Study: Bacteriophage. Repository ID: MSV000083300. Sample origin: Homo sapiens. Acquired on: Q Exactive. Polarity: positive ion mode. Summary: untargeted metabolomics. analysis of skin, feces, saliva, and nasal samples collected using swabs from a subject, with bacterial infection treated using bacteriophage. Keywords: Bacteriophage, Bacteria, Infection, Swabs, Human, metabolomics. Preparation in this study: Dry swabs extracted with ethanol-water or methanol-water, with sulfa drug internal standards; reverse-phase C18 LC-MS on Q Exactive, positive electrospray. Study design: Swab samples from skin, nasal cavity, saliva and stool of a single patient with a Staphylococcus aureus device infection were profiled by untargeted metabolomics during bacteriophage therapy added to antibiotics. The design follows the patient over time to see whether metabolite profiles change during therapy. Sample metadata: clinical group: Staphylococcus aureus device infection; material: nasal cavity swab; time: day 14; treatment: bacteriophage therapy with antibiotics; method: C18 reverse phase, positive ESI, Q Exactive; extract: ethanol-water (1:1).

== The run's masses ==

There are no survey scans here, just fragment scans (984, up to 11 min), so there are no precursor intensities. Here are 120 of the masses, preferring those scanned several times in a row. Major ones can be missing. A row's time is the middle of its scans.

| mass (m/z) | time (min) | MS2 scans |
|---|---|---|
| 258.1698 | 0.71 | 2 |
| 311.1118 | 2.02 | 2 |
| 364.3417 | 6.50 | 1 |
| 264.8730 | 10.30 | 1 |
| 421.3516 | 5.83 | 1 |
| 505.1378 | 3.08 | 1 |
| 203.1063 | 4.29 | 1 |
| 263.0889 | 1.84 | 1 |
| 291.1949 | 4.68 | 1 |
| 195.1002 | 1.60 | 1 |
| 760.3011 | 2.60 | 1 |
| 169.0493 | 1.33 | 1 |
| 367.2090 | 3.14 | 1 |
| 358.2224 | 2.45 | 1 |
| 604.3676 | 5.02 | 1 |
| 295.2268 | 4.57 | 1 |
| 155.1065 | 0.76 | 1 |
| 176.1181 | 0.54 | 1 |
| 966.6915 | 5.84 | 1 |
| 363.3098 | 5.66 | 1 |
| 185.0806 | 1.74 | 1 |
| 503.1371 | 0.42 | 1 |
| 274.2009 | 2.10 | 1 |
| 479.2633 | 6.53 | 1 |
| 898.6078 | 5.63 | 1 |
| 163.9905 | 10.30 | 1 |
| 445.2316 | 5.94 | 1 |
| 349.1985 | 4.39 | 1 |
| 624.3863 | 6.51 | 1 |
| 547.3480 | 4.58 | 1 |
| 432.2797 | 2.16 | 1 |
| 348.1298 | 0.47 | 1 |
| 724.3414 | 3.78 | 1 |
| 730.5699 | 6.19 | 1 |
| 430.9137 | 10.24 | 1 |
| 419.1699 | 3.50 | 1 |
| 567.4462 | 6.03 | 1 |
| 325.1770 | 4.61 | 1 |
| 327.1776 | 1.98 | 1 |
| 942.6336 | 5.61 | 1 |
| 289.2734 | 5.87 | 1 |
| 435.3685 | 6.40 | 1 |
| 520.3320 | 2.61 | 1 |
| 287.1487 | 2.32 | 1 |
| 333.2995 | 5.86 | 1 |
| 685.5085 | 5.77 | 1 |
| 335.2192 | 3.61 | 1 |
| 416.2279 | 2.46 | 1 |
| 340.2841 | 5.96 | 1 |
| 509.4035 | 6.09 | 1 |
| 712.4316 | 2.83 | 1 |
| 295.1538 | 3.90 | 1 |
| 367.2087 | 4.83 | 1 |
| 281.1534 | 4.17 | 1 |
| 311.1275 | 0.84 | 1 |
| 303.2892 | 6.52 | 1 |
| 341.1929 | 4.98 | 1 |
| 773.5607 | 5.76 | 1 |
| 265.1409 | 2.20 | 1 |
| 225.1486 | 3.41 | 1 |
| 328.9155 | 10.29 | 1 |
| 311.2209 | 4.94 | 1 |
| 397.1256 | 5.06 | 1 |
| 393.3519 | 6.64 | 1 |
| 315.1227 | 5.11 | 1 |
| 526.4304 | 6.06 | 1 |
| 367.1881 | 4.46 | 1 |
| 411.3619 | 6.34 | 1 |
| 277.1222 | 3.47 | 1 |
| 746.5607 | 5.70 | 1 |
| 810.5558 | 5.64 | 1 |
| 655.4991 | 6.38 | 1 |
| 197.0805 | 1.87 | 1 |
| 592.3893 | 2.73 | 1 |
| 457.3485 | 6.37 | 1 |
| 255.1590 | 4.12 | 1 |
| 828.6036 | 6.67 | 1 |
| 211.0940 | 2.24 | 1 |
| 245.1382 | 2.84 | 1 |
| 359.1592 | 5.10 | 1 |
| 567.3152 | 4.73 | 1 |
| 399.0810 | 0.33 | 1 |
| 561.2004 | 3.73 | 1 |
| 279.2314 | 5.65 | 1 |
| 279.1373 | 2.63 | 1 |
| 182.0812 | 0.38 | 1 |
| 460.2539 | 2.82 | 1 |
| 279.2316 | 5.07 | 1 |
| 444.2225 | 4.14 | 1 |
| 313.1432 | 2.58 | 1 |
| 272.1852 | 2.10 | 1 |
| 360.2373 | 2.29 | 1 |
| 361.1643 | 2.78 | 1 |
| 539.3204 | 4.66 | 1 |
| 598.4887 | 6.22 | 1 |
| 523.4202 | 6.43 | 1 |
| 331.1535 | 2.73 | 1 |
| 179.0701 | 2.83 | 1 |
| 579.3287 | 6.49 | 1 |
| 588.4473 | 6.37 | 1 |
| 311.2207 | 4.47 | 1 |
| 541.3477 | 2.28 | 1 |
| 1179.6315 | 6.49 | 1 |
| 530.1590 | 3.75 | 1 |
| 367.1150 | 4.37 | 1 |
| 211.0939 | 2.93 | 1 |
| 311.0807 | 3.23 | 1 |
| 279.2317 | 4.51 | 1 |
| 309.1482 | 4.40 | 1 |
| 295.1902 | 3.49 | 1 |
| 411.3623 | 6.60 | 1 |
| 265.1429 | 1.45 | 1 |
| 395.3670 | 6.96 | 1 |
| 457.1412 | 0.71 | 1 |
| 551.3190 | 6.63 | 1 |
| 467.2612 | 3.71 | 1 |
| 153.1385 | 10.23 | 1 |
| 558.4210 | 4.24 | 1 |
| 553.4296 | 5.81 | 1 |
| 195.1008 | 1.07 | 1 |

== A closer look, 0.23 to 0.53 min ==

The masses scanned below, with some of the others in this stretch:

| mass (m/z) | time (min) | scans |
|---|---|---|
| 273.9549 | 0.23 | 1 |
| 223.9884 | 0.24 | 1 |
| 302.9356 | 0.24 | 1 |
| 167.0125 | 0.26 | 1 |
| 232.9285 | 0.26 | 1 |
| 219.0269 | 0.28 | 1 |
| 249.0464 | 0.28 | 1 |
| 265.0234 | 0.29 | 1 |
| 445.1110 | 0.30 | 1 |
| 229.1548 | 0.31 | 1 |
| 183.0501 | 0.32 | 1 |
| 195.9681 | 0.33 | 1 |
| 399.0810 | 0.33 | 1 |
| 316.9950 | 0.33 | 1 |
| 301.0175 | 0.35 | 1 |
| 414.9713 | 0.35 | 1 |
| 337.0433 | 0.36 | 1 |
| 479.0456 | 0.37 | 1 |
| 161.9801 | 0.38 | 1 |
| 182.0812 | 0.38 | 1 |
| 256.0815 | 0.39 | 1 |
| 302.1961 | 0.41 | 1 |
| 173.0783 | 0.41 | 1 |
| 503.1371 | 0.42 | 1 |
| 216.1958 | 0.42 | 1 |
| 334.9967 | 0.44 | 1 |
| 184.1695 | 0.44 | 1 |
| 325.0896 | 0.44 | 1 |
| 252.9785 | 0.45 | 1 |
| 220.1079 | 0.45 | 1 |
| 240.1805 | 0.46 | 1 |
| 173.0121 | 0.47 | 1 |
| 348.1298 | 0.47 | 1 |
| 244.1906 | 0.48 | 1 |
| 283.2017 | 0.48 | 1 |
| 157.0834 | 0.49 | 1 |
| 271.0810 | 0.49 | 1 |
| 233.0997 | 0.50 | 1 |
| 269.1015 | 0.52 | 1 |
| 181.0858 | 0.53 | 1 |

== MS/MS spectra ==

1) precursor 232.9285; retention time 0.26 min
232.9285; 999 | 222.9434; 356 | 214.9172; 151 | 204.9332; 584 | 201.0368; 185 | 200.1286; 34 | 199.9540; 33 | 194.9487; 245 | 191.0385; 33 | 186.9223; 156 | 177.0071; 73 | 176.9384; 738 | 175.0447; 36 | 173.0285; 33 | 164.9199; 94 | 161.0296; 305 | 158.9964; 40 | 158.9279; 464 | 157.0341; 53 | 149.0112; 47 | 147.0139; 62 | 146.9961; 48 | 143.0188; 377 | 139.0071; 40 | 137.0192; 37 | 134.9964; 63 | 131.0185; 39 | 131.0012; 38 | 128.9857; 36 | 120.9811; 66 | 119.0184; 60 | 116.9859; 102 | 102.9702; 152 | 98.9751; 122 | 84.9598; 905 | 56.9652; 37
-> Reads as inorganic or metal-containing ion. Estimated probability 0.80.

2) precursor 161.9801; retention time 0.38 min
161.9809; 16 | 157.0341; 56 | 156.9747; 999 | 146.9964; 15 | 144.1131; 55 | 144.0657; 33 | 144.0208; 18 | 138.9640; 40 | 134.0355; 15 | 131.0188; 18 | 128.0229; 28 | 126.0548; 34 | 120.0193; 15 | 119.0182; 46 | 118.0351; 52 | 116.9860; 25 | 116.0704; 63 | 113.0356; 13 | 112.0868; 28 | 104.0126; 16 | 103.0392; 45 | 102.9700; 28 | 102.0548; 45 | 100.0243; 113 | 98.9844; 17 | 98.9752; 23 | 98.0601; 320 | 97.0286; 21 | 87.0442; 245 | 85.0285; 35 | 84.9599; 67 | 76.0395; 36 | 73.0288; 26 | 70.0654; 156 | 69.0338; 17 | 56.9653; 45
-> No confident formula. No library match.

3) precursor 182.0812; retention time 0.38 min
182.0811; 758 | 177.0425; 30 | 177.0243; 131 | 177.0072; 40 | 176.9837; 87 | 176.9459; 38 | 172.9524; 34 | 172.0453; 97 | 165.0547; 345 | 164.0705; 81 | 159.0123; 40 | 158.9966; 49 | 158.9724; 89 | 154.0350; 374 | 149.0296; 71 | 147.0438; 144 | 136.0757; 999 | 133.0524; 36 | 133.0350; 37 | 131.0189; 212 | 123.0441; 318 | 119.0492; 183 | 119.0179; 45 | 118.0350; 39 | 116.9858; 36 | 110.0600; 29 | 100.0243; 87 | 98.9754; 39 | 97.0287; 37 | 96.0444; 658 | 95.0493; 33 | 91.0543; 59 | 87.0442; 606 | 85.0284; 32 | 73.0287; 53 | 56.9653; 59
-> Neutral losses: NH3 to 165.0547, H2O + NH3 to 147.0438, CH2O2 to 136.0757. Likely Tyrosine, NC(Cc1ccc(O)cc1)C(=O)O (C9H11NO3, [M+H]+). Estimated probability 0.86. Class: Carboxylic acids and derivatives.
Chance of each structure for C9H11NO3 [M+H]+: Tyrosine, NC(Cc1ccc(O)cc1)C(=O)O 0.86 | something else 0.14

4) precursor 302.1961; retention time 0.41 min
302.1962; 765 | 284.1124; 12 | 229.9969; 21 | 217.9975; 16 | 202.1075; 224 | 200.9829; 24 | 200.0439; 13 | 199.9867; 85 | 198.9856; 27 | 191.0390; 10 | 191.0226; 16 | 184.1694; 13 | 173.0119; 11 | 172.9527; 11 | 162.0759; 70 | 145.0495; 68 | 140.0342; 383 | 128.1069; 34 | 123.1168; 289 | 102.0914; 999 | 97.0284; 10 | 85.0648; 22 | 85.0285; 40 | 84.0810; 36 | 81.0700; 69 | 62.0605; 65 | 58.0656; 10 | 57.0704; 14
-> Tentatively CC1(C)CC(OC(=O)CCC(=O)O)CC(C)(C)N1CCO or a related isomer (C15H27NO5, [M+H]+). Estimated probability 0.50.

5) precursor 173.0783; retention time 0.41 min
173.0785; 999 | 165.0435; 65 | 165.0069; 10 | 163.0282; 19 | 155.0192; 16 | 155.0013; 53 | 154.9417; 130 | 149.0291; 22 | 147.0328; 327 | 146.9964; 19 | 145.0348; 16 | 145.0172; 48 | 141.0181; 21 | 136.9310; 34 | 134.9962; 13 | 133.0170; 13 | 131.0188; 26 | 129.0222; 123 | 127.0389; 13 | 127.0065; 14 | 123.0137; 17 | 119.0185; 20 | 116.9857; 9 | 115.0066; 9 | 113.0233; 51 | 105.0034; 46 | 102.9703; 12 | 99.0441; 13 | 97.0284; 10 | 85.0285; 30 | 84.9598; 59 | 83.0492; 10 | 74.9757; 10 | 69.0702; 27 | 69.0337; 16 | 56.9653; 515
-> Assigned product ions: 85.0285 C4H5O2+, 69.0702 C5H9+. Ion formula probably C6H14NaO4+.

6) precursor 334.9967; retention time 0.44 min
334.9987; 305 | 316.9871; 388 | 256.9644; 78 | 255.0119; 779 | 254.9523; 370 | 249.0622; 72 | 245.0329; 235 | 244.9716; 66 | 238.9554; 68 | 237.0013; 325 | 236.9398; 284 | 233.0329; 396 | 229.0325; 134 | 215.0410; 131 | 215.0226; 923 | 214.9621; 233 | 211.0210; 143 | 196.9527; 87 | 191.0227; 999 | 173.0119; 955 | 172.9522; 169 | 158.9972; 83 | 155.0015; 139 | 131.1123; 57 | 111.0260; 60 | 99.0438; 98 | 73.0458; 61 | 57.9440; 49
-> Neutral losses: H2O to 316.9871. By mass alone: 99.0438 C5H7O2+. No confident formula. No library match.

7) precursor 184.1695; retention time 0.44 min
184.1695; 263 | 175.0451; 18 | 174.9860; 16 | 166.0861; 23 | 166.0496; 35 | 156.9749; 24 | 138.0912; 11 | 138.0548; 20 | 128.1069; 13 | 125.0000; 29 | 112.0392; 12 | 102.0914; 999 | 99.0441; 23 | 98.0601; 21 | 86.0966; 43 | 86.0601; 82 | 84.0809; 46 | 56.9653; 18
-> Likely formula C11H21NO ([M+H]+, ion C11H22NO+). Estimated probability 0.84.

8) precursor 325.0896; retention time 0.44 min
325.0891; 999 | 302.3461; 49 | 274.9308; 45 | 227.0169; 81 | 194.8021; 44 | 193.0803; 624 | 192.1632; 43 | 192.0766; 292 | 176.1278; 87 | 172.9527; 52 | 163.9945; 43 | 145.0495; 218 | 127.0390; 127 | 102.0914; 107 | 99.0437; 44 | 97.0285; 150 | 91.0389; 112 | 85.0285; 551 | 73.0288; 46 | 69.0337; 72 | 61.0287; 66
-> By mass alone: 145.0495 C6H9O4+, 127.0390 C6H7O3+, 97.0285 C5H5O2+, 91.0389 C3H7O3+, 85.0285 C4H5O2+. No confident formula. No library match.

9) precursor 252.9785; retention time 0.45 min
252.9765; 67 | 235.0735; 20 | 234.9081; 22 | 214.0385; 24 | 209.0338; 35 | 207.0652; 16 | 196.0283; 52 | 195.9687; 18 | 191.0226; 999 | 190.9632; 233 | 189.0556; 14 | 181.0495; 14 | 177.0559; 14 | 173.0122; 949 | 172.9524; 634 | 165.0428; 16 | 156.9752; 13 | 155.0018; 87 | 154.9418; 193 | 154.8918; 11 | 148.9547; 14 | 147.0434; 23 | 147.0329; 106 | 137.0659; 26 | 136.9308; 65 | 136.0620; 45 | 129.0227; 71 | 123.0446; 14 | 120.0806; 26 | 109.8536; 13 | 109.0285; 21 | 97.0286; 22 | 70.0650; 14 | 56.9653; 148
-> Reads as metal adduct ion. Estimated probability 0.63.

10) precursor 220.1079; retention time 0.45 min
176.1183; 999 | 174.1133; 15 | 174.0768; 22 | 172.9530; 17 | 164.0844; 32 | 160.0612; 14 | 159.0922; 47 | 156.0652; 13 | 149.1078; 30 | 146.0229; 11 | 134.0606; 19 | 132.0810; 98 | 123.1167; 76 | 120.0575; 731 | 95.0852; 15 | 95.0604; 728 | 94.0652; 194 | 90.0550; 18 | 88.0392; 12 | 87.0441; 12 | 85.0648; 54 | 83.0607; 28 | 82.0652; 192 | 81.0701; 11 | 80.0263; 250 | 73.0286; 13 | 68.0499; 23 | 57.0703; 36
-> Neutral losses: CO2 to 176.1183. Likely formula C11H13N3O2 ([M+H]+, ion C11H14N3O2+). Estimated probability 0.86.

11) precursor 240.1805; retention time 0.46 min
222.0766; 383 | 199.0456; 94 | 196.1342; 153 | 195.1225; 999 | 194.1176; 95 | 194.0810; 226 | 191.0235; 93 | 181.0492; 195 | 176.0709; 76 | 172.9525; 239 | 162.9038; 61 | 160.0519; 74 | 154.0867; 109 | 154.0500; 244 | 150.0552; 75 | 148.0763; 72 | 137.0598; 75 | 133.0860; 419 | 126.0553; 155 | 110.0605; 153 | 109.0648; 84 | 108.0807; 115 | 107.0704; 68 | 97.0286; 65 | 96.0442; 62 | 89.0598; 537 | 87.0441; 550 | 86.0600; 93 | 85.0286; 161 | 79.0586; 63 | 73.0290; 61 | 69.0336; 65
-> Neutral losses: C2H7N to 195.1225. Likely formula C10H22O5 ([M+NH4]+, ion C10H26NO5+). Estimated probability 0.88. Class: Organooxygen compounds. This scan alone may not settle the call.
Chance of each structure for C10H22O5 [M+NH4]+: 3,6,9,12-Tetraoxatetradecan-1-ol, CCOCCOCCOCCOCCO 0.39 | something else 0.61

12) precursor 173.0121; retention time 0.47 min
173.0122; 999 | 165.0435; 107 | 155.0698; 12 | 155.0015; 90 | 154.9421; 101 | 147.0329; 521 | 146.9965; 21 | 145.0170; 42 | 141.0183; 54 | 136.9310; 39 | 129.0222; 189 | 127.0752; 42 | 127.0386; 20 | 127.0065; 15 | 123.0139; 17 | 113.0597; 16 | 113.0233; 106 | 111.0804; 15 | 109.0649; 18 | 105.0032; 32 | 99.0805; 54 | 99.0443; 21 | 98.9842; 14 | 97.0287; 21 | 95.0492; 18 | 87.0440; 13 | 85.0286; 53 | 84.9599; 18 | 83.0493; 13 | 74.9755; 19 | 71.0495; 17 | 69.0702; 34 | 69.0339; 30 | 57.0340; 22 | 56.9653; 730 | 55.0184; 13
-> Probably not a sample metabolite as such: calcium adduct ion, CaC5H9O4+. Estimated probability 0.53.

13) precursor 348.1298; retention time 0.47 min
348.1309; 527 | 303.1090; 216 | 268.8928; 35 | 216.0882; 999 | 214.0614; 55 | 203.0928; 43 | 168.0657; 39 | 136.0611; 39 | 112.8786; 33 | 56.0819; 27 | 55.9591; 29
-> Neutral losses: CH3NO to 303.1090, C5H8O4 to 216.0882. Likely Kinetin Riboside, OCC1OC(n2cnc3c(NCc4ccco4)ncnc32)C(O)C1O (C15H17N5O5, [M+H]+). Estimated probability 0.83.
Chance of each structure for C15H17N5O5 [M+H]+: Kinetin Riboside, OCC1OC(n2cnc3c(NCc4ccco4)ncnc32)C(O)C1O 0.83 | something else 0.17

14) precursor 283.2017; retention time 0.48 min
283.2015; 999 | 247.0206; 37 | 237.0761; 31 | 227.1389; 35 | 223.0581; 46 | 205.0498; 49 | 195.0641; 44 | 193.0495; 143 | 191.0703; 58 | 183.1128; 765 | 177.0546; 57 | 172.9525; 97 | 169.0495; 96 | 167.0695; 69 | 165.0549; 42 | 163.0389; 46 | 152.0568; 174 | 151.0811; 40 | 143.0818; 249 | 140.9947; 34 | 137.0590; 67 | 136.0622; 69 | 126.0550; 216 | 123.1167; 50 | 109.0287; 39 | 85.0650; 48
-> By mass alone: 143.0818 C6H11N2O2+, 126.0550 C6H8NO2+, 123.1167 C9H15+, 109.0287 C6H5O2+, 85.0650 C5H9O+. Ranked ion formulas (unconfirmed): C15H27N2O3+, score 0.25. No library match.

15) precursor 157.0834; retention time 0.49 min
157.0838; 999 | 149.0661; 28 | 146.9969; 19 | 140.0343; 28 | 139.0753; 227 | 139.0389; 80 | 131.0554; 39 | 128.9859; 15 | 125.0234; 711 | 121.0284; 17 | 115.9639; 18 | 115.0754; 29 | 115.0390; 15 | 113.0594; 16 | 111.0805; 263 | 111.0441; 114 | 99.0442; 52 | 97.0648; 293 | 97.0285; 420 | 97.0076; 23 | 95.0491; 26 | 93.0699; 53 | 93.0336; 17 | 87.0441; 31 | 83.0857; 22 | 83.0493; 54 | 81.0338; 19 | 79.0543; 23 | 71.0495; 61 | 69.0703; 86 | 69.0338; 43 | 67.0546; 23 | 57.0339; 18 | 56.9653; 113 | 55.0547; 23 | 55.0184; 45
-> By mass alone: 111.0441 C6H7O2+, 99.0442 C5H7O2+, 97.0285 C5H5O2+, 83.0493 C5H7O+. No confident formula. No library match.

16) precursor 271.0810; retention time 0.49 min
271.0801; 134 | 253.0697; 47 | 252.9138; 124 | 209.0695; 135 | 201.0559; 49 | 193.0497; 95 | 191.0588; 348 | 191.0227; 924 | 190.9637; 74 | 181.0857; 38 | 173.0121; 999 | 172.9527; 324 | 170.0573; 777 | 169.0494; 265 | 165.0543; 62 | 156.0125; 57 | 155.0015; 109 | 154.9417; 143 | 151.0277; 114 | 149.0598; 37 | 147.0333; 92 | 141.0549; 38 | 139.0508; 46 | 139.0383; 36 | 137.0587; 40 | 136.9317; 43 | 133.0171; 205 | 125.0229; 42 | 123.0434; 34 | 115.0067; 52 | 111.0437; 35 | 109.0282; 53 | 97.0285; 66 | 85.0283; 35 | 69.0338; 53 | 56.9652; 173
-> By mass alone: 169.0494 C8H9O4+, 109.0282 C6H5O2+, 97.0285 C5H5O2+, 69.0338 C4H5O+. No confident formula. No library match.

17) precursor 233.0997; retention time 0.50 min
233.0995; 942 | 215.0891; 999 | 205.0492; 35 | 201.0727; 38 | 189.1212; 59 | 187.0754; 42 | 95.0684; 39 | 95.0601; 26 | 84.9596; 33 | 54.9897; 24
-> Neutral losses: H2O to 215.0891. Ion formula probably C8H18NaO6+. This scan alone may not settle the call. Estimated probability 0.82.

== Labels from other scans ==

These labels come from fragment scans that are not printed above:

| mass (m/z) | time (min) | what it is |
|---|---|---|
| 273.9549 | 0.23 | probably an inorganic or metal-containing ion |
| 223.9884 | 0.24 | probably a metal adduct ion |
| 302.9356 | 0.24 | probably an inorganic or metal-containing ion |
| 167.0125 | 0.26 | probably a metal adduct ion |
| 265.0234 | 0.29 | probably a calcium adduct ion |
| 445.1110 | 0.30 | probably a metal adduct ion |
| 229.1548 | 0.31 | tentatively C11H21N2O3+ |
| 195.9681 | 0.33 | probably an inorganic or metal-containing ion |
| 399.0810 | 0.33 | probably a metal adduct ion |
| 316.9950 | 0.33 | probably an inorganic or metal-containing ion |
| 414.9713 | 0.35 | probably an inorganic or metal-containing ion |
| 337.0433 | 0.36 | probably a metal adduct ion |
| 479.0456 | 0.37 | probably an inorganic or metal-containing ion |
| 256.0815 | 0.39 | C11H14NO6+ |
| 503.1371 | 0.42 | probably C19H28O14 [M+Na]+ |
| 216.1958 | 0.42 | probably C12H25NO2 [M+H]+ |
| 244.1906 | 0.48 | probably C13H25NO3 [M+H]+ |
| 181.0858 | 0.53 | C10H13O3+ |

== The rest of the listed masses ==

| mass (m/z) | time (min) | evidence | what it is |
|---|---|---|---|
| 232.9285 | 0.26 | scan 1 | probably an inorganic or metal-containing ion |
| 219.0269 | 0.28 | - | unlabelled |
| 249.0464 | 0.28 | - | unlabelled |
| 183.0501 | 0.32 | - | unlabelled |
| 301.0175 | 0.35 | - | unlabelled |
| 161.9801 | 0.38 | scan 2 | unlabelled |
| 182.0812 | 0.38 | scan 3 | likely Tyrosine, C9H11NO3 [M+H]+ |
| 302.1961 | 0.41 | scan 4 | tentatively CC1(C)CC(OC(=O)CCC(=O)O)CC(C)(C)N1CCO or an isomer, C15H27NO5 [M+H]+, usually a lab contaminant |
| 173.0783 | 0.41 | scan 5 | tentatively C6H14NaO4+ |
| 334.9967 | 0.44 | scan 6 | unlabelled |
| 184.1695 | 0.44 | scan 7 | probably C11H21NO [M+H]+ |
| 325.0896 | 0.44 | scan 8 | unlabelled |
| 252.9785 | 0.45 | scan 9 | probably a metal adduct ion |
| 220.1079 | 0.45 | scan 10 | probably C11H13N3O2 [M+H]+ |
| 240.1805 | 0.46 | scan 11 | probably C10H22O5 [M+NH4]+ |
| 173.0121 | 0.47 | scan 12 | probably a calcium adduct ion |
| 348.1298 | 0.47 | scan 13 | likely Kinetin Riboside, C15H17N5O5 [M+H]+ |
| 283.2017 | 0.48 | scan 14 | unlabelled |
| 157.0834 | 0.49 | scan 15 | unlabelled |
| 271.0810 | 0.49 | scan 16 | unlabelled |
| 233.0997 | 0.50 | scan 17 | tentatively C8H18NaO6+ |
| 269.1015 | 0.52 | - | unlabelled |